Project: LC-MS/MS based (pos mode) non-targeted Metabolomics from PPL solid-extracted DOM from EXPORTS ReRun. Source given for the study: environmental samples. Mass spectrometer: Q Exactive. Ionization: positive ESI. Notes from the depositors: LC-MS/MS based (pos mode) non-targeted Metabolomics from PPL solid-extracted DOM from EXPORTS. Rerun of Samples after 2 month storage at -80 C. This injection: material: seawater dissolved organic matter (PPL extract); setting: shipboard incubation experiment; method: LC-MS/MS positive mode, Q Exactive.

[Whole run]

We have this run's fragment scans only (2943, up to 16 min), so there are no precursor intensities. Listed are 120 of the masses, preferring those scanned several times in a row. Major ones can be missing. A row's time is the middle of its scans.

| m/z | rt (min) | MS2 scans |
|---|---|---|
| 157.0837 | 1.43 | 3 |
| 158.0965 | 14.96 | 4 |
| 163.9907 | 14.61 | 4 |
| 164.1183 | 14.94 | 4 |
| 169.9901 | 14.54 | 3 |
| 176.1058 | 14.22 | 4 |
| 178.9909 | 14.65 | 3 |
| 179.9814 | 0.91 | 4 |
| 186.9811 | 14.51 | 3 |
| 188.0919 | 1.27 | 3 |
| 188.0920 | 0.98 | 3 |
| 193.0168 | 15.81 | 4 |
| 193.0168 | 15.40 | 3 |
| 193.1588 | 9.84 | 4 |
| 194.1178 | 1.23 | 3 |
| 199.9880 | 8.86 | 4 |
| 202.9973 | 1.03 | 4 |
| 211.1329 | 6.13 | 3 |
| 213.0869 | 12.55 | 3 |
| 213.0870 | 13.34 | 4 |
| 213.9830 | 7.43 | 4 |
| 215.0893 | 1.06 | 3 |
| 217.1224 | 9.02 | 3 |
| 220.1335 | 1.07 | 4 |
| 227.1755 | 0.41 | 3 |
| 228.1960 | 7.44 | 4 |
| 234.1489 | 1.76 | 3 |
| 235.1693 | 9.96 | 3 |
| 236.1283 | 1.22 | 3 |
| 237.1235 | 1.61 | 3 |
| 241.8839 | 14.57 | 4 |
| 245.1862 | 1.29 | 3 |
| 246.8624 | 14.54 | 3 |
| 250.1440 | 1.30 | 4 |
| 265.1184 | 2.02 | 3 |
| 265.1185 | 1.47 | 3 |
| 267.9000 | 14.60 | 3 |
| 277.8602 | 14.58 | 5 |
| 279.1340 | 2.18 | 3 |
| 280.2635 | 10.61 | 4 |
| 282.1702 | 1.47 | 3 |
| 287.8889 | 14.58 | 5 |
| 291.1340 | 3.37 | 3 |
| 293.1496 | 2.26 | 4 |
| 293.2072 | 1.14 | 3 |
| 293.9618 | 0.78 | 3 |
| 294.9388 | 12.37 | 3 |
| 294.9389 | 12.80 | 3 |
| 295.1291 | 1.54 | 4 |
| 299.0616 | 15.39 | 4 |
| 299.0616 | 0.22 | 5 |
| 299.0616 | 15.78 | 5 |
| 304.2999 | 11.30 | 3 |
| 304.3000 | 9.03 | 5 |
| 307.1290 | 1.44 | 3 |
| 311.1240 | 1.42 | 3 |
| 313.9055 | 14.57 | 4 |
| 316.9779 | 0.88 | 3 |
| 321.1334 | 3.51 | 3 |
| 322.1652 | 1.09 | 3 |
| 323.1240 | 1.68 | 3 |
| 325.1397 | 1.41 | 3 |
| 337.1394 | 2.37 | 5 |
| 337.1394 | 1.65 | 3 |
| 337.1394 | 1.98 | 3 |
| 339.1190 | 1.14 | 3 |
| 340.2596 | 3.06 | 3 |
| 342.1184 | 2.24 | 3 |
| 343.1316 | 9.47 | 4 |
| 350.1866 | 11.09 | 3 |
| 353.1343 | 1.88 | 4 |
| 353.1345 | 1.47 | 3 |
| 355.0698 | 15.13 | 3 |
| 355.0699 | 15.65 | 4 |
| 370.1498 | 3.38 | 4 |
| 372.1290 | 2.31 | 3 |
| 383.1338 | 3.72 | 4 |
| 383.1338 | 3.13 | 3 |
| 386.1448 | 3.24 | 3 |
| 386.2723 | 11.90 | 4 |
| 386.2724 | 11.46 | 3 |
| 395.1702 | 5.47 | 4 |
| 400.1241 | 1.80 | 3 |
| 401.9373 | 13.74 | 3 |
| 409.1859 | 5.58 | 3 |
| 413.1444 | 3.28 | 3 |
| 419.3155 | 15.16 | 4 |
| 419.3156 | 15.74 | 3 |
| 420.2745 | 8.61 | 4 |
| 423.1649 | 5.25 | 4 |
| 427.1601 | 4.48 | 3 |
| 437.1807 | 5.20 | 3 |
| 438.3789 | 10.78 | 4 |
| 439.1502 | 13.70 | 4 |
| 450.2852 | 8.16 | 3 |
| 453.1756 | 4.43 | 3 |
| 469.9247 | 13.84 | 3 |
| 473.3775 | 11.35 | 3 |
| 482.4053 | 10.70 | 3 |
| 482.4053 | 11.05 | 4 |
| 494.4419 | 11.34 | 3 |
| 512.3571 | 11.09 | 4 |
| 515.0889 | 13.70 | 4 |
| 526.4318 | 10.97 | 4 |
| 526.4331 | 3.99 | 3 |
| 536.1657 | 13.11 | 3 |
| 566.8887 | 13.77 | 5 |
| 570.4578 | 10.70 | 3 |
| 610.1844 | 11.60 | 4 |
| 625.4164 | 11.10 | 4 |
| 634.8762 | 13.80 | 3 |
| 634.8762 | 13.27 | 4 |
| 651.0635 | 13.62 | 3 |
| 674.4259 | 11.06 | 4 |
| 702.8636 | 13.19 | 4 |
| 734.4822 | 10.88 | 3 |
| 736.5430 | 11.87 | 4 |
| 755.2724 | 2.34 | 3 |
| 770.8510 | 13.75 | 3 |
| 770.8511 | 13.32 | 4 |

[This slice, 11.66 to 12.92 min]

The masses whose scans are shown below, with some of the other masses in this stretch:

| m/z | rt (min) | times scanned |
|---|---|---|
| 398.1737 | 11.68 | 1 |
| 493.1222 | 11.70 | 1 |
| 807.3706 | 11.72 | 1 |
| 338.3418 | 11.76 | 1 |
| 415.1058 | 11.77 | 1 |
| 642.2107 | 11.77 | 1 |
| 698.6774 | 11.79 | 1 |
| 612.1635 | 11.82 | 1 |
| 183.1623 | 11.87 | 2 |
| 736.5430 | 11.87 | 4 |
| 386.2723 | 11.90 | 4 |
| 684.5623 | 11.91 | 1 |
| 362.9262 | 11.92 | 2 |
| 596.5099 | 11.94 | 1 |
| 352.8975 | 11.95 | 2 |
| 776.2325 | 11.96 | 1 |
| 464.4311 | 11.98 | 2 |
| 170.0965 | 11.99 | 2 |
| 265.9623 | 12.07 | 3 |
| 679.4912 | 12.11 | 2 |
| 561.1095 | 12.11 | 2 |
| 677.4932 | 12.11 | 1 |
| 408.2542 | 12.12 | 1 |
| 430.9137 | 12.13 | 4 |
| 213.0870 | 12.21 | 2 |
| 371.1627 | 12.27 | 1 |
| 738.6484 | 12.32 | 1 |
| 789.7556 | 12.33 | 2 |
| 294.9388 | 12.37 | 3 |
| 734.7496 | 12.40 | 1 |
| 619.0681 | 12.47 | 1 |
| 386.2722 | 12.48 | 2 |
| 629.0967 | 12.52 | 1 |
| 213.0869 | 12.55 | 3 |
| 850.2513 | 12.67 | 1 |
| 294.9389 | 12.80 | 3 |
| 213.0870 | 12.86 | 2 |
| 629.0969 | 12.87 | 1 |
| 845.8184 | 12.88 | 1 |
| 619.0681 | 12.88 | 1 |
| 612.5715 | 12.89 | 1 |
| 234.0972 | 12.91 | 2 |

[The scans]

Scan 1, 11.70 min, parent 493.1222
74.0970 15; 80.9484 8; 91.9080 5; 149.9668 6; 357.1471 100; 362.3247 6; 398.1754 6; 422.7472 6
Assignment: Low-mass fragments fit 74.0970 C4H12N+. Tentative formulas, best first: C23H22N2NaO9+ 0.13. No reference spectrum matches.

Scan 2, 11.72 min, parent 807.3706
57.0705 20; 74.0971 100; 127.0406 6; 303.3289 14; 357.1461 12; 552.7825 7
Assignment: Low-mass fragments fit 74.0971 C4H12N+, 57.0705 C4H9+. No confident formula. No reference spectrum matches.

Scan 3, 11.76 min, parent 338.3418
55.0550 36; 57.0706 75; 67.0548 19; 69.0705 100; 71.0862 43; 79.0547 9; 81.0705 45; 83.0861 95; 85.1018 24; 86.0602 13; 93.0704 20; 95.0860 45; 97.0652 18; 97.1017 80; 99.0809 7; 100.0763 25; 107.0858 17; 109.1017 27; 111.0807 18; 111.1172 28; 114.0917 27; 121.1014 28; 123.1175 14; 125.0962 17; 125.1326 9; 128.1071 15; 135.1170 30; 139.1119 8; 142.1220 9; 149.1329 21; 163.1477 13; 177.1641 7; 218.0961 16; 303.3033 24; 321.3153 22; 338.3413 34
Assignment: Ion C22H44NO+, likely [M+H]+ of C22H43NO; structure open. Class: Fatty Acyls.
Annotated peaks: 338.3413 = C22H44NO+ (precursor); 321.3153 = C22H41O+ loss of NH3; 177.1641 = C13H21+; 149.1329 = C11H17+; 139.1119 = C9H15O+ loss of C13H29N; 135.1170 = C10H15+; 128.1071 = C7H14NO+; 125.1326 = C9H17+; 125.0962 = C8H13O+; 123.1175 = C9H15+; 121.1014 = C9H13+; 114.0917 = C6H12NO+; 111.1172 = C8H15+; 111.0807 = C7H11O+; 109.1017 = C8H13+; 107.0858 = C8H11+; 100.0763 = C5H10NO+; 99.0809 = C6H11O+; 97.1017 = C7H13+; 97.0652 = C6H9O+; 95.0860 = C7H11+; 93.0704 = C7H9+; 86.0602 = C4H8NO+; 85.1018 = C6H13+; 83.0861 = C6H11+; 81.0705 = C6H9+; 79.0547 = C6H7+; 71.0862 = C5H11+; 69.0705 = C5H9+; 67.0548 = C5H7+; 57.0706 = C4H9+; 55.0550 = C4H7+

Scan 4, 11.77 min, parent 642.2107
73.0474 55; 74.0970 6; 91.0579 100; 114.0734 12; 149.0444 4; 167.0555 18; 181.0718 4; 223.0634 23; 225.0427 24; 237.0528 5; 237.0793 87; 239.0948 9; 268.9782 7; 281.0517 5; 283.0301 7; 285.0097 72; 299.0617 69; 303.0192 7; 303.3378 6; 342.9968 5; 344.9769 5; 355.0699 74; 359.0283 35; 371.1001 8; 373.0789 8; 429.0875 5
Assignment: Likely siloxane background ion.

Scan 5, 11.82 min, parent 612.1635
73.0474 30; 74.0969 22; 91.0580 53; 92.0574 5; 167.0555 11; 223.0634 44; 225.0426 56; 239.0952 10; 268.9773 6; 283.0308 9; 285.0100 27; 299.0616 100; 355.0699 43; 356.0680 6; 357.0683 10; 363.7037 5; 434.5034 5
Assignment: Likely siloxane background ion.

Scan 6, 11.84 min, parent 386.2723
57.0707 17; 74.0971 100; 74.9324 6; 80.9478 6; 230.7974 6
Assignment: Low-mass fragments fit 74.0971 C4H12N+. Tentative formulas, best first: C21H40NO3S+ 0.45. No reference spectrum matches.

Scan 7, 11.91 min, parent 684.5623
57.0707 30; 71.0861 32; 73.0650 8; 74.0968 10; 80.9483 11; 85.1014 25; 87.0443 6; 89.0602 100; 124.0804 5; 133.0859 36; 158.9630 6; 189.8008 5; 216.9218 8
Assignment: Tentatively CCCCCCCCCCCCCCCCCCOCCOCCOCCOCCOCCOCCOCCOCCOCCO or a related isomer (C36H74O10, [M+NH4]+). Class: Organooxygen compounds.
Annotated peaks: 87.0443 = C4H7O2+; 85.1014 = C6H13+; 73.0650 = C4H9O+; 71.0861 = C5H11+; 57.0707 = C4H9+

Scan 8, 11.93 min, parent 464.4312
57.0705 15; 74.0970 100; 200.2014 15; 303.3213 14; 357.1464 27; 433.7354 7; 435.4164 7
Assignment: Composition C26H58NO5+; not identified further. Class: Organooxygen compounds. A better scan would help confirm this.
Annotated peaks: 200.2014 = C12H26NO+; 57.0705 = C4H9+

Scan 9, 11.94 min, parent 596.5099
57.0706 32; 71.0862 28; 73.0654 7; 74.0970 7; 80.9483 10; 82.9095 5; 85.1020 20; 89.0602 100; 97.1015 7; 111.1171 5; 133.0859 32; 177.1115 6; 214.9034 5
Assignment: Ion C32H70NO8+, likely [M+NH4]+ of C32H66O8; structure open. Class: Organooxygen compounds.
Annotated peaks: 111.1171 = C8H15+; 97.1015 = C7H13+; 85.1020 = C6H13+; 73.0654 = C4H9O+; 71.0862 = C5H11+; 57.0706 = C4H9+
Candidates for C32H66O8 [M+NH4]+, with the chance of each: 49% CCCCCCCCCCCCCCCCCCOCCOCCOCCOCCOCCOCCOCCO; 51% other

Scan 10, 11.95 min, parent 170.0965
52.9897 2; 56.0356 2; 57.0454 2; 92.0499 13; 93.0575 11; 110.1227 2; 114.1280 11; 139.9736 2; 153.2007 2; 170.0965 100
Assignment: Composition C12H12N+; not identified further. A better scan would help confirm this.
Annotated peaks: 170.0965 = C12H12N+ (precursor); 93.0575 = C6H7N+•; 92.0499 = C6H6N+ loss of C6H6

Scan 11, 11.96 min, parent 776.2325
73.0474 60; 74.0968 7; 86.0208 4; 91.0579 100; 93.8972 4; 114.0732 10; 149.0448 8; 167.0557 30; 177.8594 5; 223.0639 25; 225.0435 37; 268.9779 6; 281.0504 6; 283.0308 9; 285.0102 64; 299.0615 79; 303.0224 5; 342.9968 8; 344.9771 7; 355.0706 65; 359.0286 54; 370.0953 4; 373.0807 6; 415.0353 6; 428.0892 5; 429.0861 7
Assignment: Likely siloxane background ion.

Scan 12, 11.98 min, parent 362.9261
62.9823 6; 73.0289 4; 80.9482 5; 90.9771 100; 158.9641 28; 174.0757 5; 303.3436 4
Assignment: Likely salt cluster ion.

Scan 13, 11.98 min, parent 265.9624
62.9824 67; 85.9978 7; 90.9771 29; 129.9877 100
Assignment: Likely inorganic or metal-containing ion.

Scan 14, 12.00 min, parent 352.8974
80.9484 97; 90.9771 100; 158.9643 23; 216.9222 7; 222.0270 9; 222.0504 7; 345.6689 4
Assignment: Likely inorganic or metal-containing ion.

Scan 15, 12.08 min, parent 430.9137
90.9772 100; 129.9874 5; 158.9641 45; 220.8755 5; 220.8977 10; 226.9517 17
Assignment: Likely salt cluster ion.

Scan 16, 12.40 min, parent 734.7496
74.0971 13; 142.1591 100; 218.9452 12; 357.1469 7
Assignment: Low-mass fragments fit 142.1591 C9H20N+, 74.0971 C4H12N+. Tentative formulas, best first: C47H96N3O2+ 0.41. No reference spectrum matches.

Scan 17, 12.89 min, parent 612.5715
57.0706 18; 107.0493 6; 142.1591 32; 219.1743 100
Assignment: Low-mass fragments fit 142.1591 C9H20N+, 107.0493 C7H7O+. No confident formula. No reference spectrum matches.

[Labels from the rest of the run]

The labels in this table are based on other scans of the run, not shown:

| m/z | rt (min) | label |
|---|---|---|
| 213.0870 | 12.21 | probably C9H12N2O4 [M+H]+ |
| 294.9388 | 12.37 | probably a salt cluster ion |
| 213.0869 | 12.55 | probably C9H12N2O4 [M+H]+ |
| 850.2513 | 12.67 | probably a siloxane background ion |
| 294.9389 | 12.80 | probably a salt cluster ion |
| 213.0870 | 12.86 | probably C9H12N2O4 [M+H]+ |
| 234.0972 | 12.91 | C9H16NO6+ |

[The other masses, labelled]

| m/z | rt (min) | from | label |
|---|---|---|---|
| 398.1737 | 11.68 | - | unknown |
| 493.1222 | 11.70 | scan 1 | unknown |
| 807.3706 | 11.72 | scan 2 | unknown |
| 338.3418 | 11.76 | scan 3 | probably C22H43NO [M+H]+ |
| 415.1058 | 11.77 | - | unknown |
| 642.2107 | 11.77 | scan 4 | probably a siloxane background ion |
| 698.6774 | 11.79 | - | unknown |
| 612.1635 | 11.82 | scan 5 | probably a siloxane background ion |
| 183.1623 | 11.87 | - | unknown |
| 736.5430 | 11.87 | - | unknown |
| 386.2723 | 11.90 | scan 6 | unknown |
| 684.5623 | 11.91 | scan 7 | tentatively CCCCCCCCCCCCCCCCCCOCCOCCOCCOCCOCCOCCOCCOCCOCCO or an isomer, C36H74O10 [M+NH4]+, usually a lab contaminant |
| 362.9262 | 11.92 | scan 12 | probably a salt cluster ion |
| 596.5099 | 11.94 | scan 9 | probably C32H66O8 [M+NH4]+ |
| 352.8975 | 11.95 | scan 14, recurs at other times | probably an inorganic or metal-containing ion (perhaps background, or a peak's tail) |
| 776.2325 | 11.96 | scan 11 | probably a siloxane background ion |
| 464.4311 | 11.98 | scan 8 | probably C26H58NO5+ |
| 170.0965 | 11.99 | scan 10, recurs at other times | probably C12H12N+ (perhaps background, or a peak's tail) |
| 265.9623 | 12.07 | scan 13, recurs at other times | probably an inorganic or metal-containing ion (perhaps background, or a peak's tail) |
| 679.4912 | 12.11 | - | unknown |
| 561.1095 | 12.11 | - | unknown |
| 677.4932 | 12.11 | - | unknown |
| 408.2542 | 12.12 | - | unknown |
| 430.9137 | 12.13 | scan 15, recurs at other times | probably a salt cluster ion (perhaps background, or a peak's tail) |
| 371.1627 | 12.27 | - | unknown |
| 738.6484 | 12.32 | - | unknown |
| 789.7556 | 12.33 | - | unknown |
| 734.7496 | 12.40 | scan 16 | unknown |
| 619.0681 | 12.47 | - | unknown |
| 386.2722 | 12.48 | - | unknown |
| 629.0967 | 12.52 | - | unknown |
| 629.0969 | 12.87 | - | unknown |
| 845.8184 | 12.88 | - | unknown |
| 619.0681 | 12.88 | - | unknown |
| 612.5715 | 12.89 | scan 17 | unknown |